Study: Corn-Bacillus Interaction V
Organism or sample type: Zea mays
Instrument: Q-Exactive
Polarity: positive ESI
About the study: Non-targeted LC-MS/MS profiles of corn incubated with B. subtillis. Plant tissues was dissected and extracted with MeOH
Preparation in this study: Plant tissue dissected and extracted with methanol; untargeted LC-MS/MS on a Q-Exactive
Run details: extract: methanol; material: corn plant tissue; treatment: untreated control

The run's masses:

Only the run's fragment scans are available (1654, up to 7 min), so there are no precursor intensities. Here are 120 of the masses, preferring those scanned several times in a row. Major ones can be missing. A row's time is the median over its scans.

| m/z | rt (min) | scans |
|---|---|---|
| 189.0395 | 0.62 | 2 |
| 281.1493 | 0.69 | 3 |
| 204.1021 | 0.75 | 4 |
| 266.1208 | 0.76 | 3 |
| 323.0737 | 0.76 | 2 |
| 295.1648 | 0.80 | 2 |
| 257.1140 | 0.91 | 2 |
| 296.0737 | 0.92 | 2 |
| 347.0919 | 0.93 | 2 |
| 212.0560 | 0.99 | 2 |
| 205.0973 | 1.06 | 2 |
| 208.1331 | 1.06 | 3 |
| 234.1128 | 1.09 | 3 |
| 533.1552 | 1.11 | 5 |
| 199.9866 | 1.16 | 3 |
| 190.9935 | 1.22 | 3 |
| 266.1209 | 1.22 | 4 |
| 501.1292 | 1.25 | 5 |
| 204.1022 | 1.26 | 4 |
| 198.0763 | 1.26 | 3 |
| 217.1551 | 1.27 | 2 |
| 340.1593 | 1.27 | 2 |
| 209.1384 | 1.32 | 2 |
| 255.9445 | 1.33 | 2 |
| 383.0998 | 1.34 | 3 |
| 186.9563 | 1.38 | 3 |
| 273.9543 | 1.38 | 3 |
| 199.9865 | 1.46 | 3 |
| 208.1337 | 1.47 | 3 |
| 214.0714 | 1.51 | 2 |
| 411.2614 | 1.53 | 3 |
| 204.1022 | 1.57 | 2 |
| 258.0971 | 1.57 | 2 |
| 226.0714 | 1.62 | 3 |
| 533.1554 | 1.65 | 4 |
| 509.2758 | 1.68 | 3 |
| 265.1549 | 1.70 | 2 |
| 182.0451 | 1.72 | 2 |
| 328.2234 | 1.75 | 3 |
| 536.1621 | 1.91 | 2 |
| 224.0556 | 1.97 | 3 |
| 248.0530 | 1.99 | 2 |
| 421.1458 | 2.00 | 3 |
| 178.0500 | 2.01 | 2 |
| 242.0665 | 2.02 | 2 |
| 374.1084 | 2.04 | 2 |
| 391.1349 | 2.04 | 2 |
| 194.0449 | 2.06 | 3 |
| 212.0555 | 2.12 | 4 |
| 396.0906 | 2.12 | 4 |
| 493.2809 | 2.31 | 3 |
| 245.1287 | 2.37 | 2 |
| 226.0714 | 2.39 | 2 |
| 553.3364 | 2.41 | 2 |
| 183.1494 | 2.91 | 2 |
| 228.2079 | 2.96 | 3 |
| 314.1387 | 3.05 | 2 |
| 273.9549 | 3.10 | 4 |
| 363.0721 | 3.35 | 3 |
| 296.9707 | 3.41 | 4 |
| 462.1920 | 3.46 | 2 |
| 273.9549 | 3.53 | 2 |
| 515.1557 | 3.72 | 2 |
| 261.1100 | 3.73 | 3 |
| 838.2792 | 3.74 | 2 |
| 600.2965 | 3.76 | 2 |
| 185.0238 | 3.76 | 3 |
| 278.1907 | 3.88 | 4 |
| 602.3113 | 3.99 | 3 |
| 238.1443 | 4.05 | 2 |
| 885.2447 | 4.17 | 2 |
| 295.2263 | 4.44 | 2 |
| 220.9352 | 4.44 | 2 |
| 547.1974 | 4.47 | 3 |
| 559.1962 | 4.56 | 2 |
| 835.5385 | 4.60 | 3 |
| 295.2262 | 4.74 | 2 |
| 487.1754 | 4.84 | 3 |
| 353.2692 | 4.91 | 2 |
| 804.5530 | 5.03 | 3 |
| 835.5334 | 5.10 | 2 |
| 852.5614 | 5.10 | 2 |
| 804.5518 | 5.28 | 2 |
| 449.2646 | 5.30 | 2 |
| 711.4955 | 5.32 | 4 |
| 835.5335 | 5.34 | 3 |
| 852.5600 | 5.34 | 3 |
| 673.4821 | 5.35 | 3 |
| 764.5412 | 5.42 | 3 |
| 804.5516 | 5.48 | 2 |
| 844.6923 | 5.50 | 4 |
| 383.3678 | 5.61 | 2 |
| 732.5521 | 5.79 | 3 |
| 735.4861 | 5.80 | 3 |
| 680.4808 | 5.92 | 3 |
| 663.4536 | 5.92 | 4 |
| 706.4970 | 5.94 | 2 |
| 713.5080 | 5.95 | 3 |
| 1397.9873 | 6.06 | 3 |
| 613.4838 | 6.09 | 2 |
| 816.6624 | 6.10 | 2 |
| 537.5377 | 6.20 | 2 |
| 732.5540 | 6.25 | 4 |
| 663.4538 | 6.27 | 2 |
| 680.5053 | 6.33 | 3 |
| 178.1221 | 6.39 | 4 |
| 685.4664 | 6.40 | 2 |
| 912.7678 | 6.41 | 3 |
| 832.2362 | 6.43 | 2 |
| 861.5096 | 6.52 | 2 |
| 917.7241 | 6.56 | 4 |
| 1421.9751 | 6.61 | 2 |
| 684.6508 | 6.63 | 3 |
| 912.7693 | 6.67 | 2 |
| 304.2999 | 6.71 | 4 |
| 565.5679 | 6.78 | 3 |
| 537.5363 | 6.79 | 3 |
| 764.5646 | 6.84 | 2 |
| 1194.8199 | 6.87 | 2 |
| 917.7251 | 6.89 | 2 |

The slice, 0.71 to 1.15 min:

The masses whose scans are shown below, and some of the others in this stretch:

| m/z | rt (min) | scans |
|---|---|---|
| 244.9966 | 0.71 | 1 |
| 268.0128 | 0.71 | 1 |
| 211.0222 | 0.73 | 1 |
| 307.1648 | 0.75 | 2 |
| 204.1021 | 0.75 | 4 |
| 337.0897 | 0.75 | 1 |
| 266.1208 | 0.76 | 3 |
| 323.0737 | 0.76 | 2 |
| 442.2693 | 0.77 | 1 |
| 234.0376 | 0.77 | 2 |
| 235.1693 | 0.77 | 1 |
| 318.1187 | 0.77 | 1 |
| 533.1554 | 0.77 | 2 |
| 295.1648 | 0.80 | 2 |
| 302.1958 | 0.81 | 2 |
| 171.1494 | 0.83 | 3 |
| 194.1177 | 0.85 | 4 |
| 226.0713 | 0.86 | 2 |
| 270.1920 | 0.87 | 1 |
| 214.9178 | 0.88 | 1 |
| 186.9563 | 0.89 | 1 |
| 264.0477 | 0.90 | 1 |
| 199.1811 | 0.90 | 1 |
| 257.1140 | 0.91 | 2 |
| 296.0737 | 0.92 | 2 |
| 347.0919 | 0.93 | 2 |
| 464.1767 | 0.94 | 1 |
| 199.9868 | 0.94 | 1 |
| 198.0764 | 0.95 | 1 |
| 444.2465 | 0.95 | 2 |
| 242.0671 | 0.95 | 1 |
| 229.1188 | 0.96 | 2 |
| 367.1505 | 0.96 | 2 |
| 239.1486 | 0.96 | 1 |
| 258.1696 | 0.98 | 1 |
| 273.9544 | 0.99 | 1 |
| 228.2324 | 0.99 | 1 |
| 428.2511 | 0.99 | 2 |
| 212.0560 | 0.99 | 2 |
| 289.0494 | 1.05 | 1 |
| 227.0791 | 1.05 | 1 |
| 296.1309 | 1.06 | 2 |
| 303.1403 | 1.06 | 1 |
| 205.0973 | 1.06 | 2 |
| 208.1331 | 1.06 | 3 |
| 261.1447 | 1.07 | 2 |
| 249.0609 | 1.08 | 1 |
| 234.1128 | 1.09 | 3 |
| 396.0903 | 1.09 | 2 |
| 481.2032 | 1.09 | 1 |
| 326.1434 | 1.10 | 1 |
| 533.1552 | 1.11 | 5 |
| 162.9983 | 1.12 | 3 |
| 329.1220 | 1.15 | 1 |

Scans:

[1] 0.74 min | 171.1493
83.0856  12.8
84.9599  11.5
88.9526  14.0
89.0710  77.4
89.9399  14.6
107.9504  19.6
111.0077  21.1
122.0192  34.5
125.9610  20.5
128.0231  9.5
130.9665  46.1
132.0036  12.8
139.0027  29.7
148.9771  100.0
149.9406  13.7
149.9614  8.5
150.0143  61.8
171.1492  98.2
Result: Best ion formula, uncertain: C9H19N2O+. The call may need more than this one scan. Some main peaks are unassigned, so the spectrum may be mixed.

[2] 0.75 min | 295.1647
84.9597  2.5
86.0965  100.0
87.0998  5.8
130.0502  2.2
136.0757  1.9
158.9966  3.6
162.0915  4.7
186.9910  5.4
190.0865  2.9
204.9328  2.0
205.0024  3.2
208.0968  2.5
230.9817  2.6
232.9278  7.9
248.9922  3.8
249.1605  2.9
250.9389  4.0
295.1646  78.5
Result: Ion C15H23N2O4+, likely [M+H]+ of C15H22N2O4; structure open. This scan alone may not settle the call. (p = 0.72).
Peak assignments:
295.1646: precursor
162.0915: C10H12NO+
86.0965: C5H12N+

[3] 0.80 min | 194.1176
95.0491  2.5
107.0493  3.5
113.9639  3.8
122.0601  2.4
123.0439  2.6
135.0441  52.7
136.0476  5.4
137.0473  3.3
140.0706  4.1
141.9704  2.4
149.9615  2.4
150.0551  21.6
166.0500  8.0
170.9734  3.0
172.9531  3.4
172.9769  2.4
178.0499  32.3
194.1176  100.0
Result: Ion formula C11H16NO2+; adduct and structure open. (p = 0.98).
Peak assignments:
194.1176: precursor
150.0551: C8H8NO2+ loss of C3H8
140.0706: C7H10NO2+ loss of C4H6
135.0441: C8H7O2+ loss of C3H9N
123.0439: C7H7O2+ loss of C4H9N
122.0601: C7H8NO+ loss of C4H8O
107.0493: C7H7O+ loss of C4H9NO
95.0491: C6H7O+ loss of C5H9NO

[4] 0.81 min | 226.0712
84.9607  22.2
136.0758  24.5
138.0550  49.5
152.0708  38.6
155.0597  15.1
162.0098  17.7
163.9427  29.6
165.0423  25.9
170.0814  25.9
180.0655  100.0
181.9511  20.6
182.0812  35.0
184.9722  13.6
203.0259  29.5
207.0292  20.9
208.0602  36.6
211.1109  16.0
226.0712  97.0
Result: Ion C10H12NO5+, likely [M+H]+ of C10H11NO5; structure open. (p = 0.90).
Peak assignments:
226.0712: precursor
208.0602: C10H10NO4+ loss of H2O
182.0812: C9H12NO3+ loss of CO2
180.0655: C9H10NO3+ loss of CH2O2
170.0814: C8H12NO3+ loss of C2O2
165.0423: C8H7NO3+•
152.0708: C8H10NO2+ loss of C2H2O3
138.0550: C7H8NO2+ loss of C3H4O3
136.0758: C8H10NO+ loss of C2H2O4

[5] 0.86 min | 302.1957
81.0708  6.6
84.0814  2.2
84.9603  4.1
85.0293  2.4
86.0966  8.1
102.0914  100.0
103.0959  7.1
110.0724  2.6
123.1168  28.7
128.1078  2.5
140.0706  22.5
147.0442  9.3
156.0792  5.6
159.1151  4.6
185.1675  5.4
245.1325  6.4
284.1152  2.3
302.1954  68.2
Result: Tentatively CC1(C)CC(OC(=O)CCC(=O)O)CC(C)(C)N1CCO (C15H27NO5, [M+H]+). (p = 0.62).
Possible structures for C15H27NO5 [M+H]+ (probability):
CC1(C)CC(OC(=O)CCC(=O)O)CC(C)(C)N1CCO: 0.62
CC1(C)CC(O)CC(C)(C)N1CCOC(=O)CCC(=O)O: 0.05
CCON1C(C)(C)CC(OC(=O)CCC(=O)O)CC1(C)C: 0.04
CC(O)N1C(C)(C)CC(OC(=O)CCC(=O)O)CC1(C)C: 0.03
something else: 0.26
Peak assignments:
302.1954: precursor
147.0442: C9H7O2+
140.0706: C7H10NO2+
123.1168: C9H15+
102.0914: C5H12NO+
86.0966: C5H12N+
81.0708: C6H9+

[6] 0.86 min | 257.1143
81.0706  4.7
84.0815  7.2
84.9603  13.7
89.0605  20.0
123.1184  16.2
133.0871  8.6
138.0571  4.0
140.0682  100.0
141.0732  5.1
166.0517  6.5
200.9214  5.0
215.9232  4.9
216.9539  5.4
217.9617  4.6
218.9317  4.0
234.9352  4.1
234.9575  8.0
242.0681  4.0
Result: Best ion formula, uncertain: C11H17N2O5+. This scan alone may not settle the call. Some main peaks are unassigned, so the spectrum may be mixed.

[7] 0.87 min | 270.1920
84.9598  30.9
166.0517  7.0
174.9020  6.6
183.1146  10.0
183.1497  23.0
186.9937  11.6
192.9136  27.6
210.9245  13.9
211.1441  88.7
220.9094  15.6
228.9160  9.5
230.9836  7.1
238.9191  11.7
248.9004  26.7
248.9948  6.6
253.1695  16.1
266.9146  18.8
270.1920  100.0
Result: Best ion formula, uncertain: C12H24N5O2+.

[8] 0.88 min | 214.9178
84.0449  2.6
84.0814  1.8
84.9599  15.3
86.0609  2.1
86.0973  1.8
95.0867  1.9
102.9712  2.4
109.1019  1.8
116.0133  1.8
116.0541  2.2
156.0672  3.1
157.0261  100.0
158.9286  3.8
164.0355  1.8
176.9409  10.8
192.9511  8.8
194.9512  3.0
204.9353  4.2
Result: Likely inorganic or metal-containing ion. (p = 0.80)

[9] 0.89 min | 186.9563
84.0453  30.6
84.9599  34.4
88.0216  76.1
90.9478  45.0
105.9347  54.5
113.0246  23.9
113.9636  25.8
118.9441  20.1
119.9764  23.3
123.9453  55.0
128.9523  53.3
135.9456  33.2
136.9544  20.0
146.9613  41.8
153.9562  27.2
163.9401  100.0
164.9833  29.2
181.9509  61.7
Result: Likely inorganic or metal-containing ion. (p = 0.80)

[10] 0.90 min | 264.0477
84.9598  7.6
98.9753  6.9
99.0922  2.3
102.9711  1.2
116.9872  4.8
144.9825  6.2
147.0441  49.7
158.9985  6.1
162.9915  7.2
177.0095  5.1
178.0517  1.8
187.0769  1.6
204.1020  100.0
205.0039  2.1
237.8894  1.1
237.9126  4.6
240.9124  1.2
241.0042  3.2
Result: Best ion formula, uncertain: C10H11NNaO6+. Another ion of the same compound would help confirm this. Some main peaks are unassigned, so the spectrum may be mixed.

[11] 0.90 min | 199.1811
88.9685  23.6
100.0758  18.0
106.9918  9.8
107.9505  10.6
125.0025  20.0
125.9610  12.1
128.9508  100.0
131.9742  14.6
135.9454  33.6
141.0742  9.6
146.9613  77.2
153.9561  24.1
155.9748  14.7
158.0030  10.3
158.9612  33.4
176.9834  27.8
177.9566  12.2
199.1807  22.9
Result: Best ion formula, uncertain: C11H23N2O+. The call may need more than this one scan. Some main peaks are unassigned, so the spectrum may be mixed.

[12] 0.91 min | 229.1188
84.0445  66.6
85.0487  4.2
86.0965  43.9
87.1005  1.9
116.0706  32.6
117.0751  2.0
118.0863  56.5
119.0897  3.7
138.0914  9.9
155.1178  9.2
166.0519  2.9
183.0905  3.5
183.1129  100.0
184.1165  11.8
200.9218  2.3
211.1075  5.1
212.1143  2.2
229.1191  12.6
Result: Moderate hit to Pyroglutamylvaline, O=C(NC(C(=O)O)C(C)C)C1CCC(=O)N1; C10H16N2O4 as [M+H]+. The formula is firmer than the structure.
Peak assignments:
229.1191: precursor
211.1075: C10H15N2O3+ loss of H2O
183.1129: C9H15N2O2+ loss of CH2O2
155.1178: C8H15N2O+ loss of C2H2O3
138.0914: C8H12NO+ loss of C2H5NO3
118.0863: C5H12NO2+
116.0706: C5H10NO2+
86.0965: C5H12N+
84.0445: C4H6NO+

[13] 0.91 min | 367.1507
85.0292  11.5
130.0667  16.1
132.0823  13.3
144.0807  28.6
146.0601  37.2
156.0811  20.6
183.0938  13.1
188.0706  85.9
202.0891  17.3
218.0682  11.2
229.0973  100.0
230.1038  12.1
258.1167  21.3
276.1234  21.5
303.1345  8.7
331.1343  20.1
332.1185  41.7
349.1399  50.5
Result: [M+H]+ of C17H22N2O7; probably 1-beta-D-Glucopyranosyl-L-tryptophan, NC(Cc1cn(C2OC(CO)C(O)C(O)C2O)c2ccccc12)C(=O)O or a near isomer. (p = 0.86).
Peak assignments:
349.1399: C17H21N2O6+ loss of H2O
303.1345: C16H19N2O4+ loss of CH2O2 + H2O
276.1234: C15H18NO4+ loss of C2H5NO3
229.0973: C13H13N2O2+
218.0682: C11H10N2O3+•
188.0706: C11H10NO2+
156.0811: C11H10N+
146.0601: C9H8NO+
144.0807: C10H10N+
85.0292: C4H5O2+

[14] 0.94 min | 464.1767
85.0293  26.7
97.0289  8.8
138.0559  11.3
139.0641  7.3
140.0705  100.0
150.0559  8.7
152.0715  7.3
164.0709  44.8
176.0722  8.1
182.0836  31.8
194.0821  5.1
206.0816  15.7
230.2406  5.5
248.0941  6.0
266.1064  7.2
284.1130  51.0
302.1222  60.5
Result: Ion C19H30NO12+, likely [M+H]+ of C19H29NO12; structure open. (p = 0.99).
Peak assignments:
302.1222: C13H20NO7+
284.1130: C13H18NO6+
206.0816: C11H12NO3+
194.0821: C10H12NO3+
164.0709: C9H10NO2+
152.0715: C8H10NO2+
150.0559: C8H8NO2+
140.0705: C7H10NO2+
138.0559: C7H8NO2+
97.0289: C5H5O2+
85.0293: C4H5O2+

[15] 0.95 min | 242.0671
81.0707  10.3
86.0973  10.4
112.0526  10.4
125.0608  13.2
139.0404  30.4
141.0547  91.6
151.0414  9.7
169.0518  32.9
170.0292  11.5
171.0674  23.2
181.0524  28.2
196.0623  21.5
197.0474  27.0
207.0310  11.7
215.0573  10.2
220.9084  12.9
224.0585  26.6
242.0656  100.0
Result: Neutral losses: HCN to 215.0573, H2O + NH3 to 207.0310, CH2O2 to 196.0623. Low-mass fragments fit 141.0547 C7H9O3+, 81.0707 C6H9+.

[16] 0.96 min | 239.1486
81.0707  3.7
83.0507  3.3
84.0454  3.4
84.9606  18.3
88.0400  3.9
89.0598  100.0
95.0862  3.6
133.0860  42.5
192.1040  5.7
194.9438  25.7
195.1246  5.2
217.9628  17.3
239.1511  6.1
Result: [M+H]+ of C10H22O6, probably pentaethylene glycol, OCCOCCOCCOCCOCCO. (p = 0.77). Likely class: Organooxygen compounds.
Possible structures for C10H22O6 [M+H]+ (probability):
pentaethylene glycol, OCCOCCOCCOCCOCCO: 0.77
something else: 0.23
Peak assignments:
239.1511: precursor
133.0860: C6H13O3+ from *CCOCCOCCO
89.0598: C4H9O2+ from *CCOCCO

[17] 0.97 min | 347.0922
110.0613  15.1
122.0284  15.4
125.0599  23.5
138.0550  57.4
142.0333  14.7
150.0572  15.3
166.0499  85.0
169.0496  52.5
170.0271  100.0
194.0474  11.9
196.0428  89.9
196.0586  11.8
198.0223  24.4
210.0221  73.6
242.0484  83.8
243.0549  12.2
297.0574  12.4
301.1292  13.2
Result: Ion C13H19N2O7S+, likely [M+H]+ of C13H18N2O7S; structure open. This scan alone may not settle the call. (p = 0.75).
Peak assignments:
243.0549: C10H13NO4S+•
242.0484: C10H12NO4S+
210.0221: C9H8NO3S+
198.0223: C8H8NO3S+
196.0428: C9H10NO2S+
170.0271: C7H8NO2S+
169.0496: C8H9O4+
166.0499: C8H8NO3+
138.0550: C7H8NO2+
125.0599: C7H9O2+

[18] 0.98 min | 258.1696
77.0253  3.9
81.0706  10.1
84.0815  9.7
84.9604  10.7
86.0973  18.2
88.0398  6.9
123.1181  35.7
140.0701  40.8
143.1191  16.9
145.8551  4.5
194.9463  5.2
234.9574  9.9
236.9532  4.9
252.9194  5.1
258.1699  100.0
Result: Ion formula C13H24NO4+; adduct and structure open. This scan alone may not settle the call.

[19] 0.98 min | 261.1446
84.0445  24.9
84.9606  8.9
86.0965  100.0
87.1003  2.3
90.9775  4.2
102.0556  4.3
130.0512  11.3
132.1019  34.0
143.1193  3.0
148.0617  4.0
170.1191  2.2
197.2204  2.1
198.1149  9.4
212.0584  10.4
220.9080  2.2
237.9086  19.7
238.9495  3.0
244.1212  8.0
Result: Neutral losses: C5H7NO3 to 132.1019. Candidate ion formulas, none certain: C11H21N2O5+ 0.77. The first would be C11H20N2O5 as [M+H]+. Under C11H21N2O5+: fragments: 132.1019 C6H14NO2+, 102.0556 C4H8NO2+, 86.0965 C5H12N+, 84.0445 C4H6NO+. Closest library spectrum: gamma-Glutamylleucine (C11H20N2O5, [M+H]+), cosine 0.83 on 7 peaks; too weak to name it.

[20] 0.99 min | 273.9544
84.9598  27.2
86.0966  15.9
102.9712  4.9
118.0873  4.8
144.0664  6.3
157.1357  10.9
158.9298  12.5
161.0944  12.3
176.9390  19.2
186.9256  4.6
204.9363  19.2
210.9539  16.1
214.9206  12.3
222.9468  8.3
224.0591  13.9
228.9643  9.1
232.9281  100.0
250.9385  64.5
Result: Likely inorganic or metal-containing ion. (p = 0.80)

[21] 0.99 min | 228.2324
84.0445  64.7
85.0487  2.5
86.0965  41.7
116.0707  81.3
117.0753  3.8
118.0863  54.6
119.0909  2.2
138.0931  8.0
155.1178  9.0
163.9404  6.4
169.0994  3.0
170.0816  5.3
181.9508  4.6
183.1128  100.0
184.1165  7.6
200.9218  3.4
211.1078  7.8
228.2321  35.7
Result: Likely inorganic or metal-containing ion. This scan alone may not settle the call. (p = 0.78)

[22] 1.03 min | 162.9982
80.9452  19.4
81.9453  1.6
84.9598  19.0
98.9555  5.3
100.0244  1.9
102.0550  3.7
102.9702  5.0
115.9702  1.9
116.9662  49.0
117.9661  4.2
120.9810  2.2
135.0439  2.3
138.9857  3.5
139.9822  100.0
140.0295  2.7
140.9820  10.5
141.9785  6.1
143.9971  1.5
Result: Likely inorganic or metal-containing ion. (p = 0.80)

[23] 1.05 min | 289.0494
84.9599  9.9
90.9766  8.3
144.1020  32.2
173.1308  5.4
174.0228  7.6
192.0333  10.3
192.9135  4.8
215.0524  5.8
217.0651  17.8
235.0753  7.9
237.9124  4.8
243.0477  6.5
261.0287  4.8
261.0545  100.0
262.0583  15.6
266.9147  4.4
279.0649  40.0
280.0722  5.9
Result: Likely iron adduct ion: FeC12H18O3Na+. This scan alone may not settle the call. (p = 0.71)

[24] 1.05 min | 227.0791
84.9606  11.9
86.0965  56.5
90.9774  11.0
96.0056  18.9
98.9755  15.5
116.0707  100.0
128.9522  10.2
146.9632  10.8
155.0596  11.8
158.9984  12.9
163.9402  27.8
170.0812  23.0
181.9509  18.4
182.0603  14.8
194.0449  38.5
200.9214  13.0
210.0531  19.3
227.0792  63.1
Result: Ion formula C11H12N2NaO2+; adduct and structure open. Another ion of the same compound would help confirm this.

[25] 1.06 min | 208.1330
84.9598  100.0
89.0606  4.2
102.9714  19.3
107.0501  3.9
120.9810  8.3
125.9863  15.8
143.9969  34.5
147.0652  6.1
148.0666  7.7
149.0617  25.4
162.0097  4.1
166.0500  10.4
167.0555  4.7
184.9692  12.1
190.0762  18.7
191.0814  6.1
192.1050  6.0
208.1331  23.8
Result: Best ion formula, uncertain: C12H18NO2+. Some main peaks are unassigned, so the spectrum may be mixed.

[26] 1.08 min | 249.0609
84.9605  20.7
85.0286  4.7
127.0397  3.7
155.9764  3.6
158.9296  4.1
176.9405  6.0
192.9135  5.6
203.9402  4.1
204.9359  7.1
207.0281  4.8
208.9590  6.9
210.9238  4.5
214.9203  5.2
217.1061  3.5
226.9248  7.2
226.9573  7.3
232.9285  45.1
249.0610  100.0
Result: Likely iron adduct ion: FeC9H21O2S+. (p = 0.66)

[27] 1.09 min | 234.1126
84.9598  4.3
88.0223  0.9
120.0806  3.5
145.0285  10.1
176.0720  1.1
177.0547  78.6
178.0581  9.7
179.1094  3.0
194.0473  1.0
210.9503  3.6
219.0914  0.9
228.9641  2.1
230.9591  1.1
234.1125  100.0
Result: Ion formula C13H16NO3+; adduct and structure open. (p = 0.99).
Peak assignments:
234.1125: precursor
177.0547: C10H9O3+ loss of C3H7N
145.0285: C9H5O2+ loss of C4H11NO
120.0806: C8H10N+

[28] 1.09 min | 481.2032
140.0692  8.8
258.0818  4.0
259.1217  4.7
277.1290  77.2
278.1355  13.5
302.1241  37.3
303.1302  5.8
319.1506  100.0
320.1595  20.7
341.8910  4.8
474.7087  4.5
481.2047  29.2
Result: Best ion formula, uncertain: C19H33N2O12+. Another ion of the same compound would help confirm this. (p = 0.70).
Peak assignments:
481.2047: precursor
319.1506: C13H23N2O7+
302.1241: C13H20NO7+
277.1290: C12H21O7+

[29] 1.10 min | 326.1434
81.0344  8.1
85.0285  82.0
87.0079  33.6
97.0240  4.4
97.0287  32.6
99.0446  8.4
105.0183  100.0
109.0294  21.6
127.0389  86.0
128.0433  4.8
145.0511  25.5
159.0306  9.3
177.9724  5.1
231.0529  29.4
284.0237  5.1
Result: Ion C12H24NO9+, likely [M+NH4]+ of C12H20O9; structure open. (p = 0.99). Likely class: Organooxygen compounds.
Possible structures for C12H20O9 [M+NH4]+ (probability):
CC(C)OC1OC(COC(=O)CC(=O)O)C(O)C(O)C1O (in silico): 0.15
CCCOC1OC(COC(=O)CC(=O)O)C(O)C(O)C1O (in silico): 0.07
something else: 0.78
Peak assignments:
127.0389: C6H7O3+
109.0294: C6H5O2+
105.0183: C3H5O4+
99.0446: C5H7O2+
97.0287: C5H5O2+
87.0079: C3H3O3+
85.0285: C4H5O2+
81.0344: C5H5O+

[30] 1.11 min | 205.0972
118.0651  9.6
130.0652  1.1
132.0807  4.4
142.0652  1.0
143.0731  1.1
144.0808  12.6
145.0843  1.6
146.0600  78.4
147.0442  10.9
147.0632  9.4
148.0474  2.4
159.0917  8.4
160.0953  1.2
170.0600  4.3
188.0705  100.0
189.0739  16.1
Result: Tryptophan, C11H12N2O2, [M+H]+, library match (level 2). SMILES NC(Cc1c[nH]c2ccccc12)C(=O)O Alternative with the same formula: O=C(O)CNCc1c[nH]c2ccccc12.
Peak assignments:
188.0705: C11H10NO2+ loss of NH3
170.0600: C11H8NO+ loss of H2O + NH3
159.0917: C10H11N2+ loss of CH2O2
146.0600: C9H8NO+ loss of C2H5NO
144.0808: C10H10N+ loss of CH3NO2
142.0652: C10H8N+ loss of CH5NO2
132.0807: C9H10N+ loss of C2H3NO2
130.0652: C9H8N+ loss of C2H5NO2
118.0651: C8H8N+ loss of C3H5NO2

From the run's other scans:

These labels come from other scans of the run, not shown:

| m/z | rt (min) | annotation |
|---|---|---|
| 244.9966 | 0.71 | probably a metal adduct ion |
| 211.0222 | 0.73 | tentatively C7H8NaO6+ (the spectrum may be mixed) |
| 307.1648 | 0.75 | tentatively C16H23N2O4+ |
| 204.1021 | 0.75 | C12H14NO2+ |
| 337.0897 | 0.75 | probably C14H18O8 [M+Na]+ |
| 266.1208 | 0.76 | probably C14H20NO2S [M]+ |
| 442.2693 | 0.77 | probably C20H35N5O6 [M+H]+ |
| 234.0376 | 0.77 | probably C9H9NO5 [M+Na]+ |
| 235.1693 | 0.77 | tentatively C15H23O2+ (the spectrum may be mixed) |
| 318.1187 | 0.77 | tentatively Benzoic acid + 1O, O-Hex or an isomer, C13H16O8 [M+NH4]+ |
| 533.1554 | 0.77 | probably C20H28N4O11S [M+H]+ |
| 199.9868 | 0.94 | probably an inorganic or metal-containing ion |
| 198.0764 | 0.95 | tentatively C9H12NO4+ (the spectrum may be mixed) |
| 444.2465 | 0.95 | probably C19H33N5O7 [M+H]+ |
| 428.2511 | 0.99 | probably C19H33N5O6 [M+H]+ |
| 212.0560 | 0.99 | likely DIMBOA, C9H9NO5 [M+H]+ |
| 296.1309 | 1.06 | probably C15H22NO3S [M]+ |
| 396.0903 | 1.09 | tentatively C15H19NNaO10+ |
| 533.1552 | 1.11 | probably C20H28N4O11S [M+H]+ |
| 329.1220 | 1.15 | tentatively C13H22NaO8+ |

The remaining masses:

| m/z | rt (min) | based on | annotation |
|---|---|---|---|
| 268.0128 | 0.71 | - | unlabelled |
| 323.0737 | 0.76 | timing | probably [M+Na]+ of the molecule that gives 318.1187 (tentatively Benzoic acid + 1O, O-Hex or an isomer) |
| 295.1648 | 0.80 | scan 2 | probably C15H22N2O4 [M+H]+ |
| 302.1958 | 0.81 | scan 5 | tentatively CC1(C)CC(OC(=O)CCC(=O)O)CC(C)(C)N1CCO, C15H27NO5 [M+H]+, usually a lab contaminant |
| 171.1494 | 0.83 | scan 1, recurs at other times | tentatively C9H19N2O+ (the spectrum may be mixed) (perhaps background, or a peak's tail) |
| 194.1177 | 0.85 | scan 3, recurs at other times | C11H16NO2+ (perhaps background, or a peak's tail) |
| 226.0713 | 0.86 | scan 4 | probably C10H11NO5 [M+H]+ |
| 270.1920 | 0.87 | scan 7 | tentatively C12H24N5O2+ |
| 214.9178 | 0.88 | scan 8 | probably an inorganic or metal-containing ion |
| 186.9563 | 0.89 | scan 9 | probably an inorganic or metal-containing ion |
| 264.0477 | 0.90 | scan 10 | tentatively C10H11NNaO6+ (the spectrum may be mixed) |
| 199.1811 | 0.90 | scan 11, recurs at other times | tentatively C11H23N2O+ (the spectrum may be mixed) (perhaps background, or a peak's tail) |
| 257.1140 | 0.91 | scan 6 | tentatively C11H17N2O5+ (the spectrum may be mixed) |
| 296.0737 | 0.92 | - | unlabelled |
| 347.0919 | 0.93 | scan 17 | probably C13H18N2O7S [M+H]+ |
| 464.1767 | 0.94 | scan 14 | probably C19H29NO12 [M+H]+ |
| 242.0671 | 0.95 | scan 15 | unlabelled |
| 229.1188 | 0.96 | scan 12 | tentatively Pyroglutamylvaline or an isomer, C10H16N2O4 [M+H]+ |
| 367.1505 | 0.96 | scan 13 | likely 1-beta-D-Glucopyranosyl-L-tryptophan or an isomer, C17H22N2O7 [M+H]+ |
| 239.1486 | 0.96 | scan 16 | likely pentaethylene glycol, C10H22O6 [M+H]+, usually a lab contaminant |
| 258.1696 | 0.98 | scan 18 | probably C13H24NO4+ |
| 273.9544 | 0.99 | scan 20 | probably an inorganic or metal-containing ion |
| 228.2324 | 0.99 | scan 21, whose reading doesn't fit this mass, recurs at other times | unlabelled (perhaps background, or a peak's tail) |
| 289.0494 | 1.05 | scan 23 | probably an iron adduct ion |
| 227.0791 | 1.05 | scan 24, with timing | probably [M+Na]+ of the molecule that gives 205.0973 (putatively Tryptophan or an isomer) |
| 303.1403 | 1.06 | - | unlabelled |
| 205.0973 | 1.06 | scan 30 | putatively Tryptophan or an isomer, C11H12N2O2 [M+H]+ |
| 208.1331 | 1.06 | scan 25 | tentatively C12H18NO2+ (the spectrum may be mixed) |
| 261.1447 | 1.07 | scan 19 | unlabelled |
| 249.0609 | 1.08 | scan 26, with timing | probably [M+2Na-H]+ of the molecule that gives 205.0973 (putatively Tryptophan or an isomer) |
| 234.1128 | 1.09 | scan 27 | C13H16NO3+ |
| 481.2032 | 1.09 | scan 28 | tentatively C19H33N2O12+ |
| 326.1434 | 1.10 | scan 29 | probably C12H20O9 [M+NH4]+ |
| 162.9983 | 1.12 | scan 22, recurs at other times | probably an inorganic or metal-containing ion (perhaps background, or a peak's tail) |

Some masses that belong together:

- At 0.77 min, 2 masses probably come from one molecule, tentatively Benzoic acid + 1O, O-Hex or an isomer (C13H16O8): 318.1187 [M+NH4]+ and 323.0737 [M+Na]+.
- At 1.06 min, 3 masses probably come from one molecule, putatively Tryptophan or an isomer (C11H12N2O2): 205.0973 [M+H]+, 227.0791 [M+Na]+ and 249.0609 [M+2Na-H]+.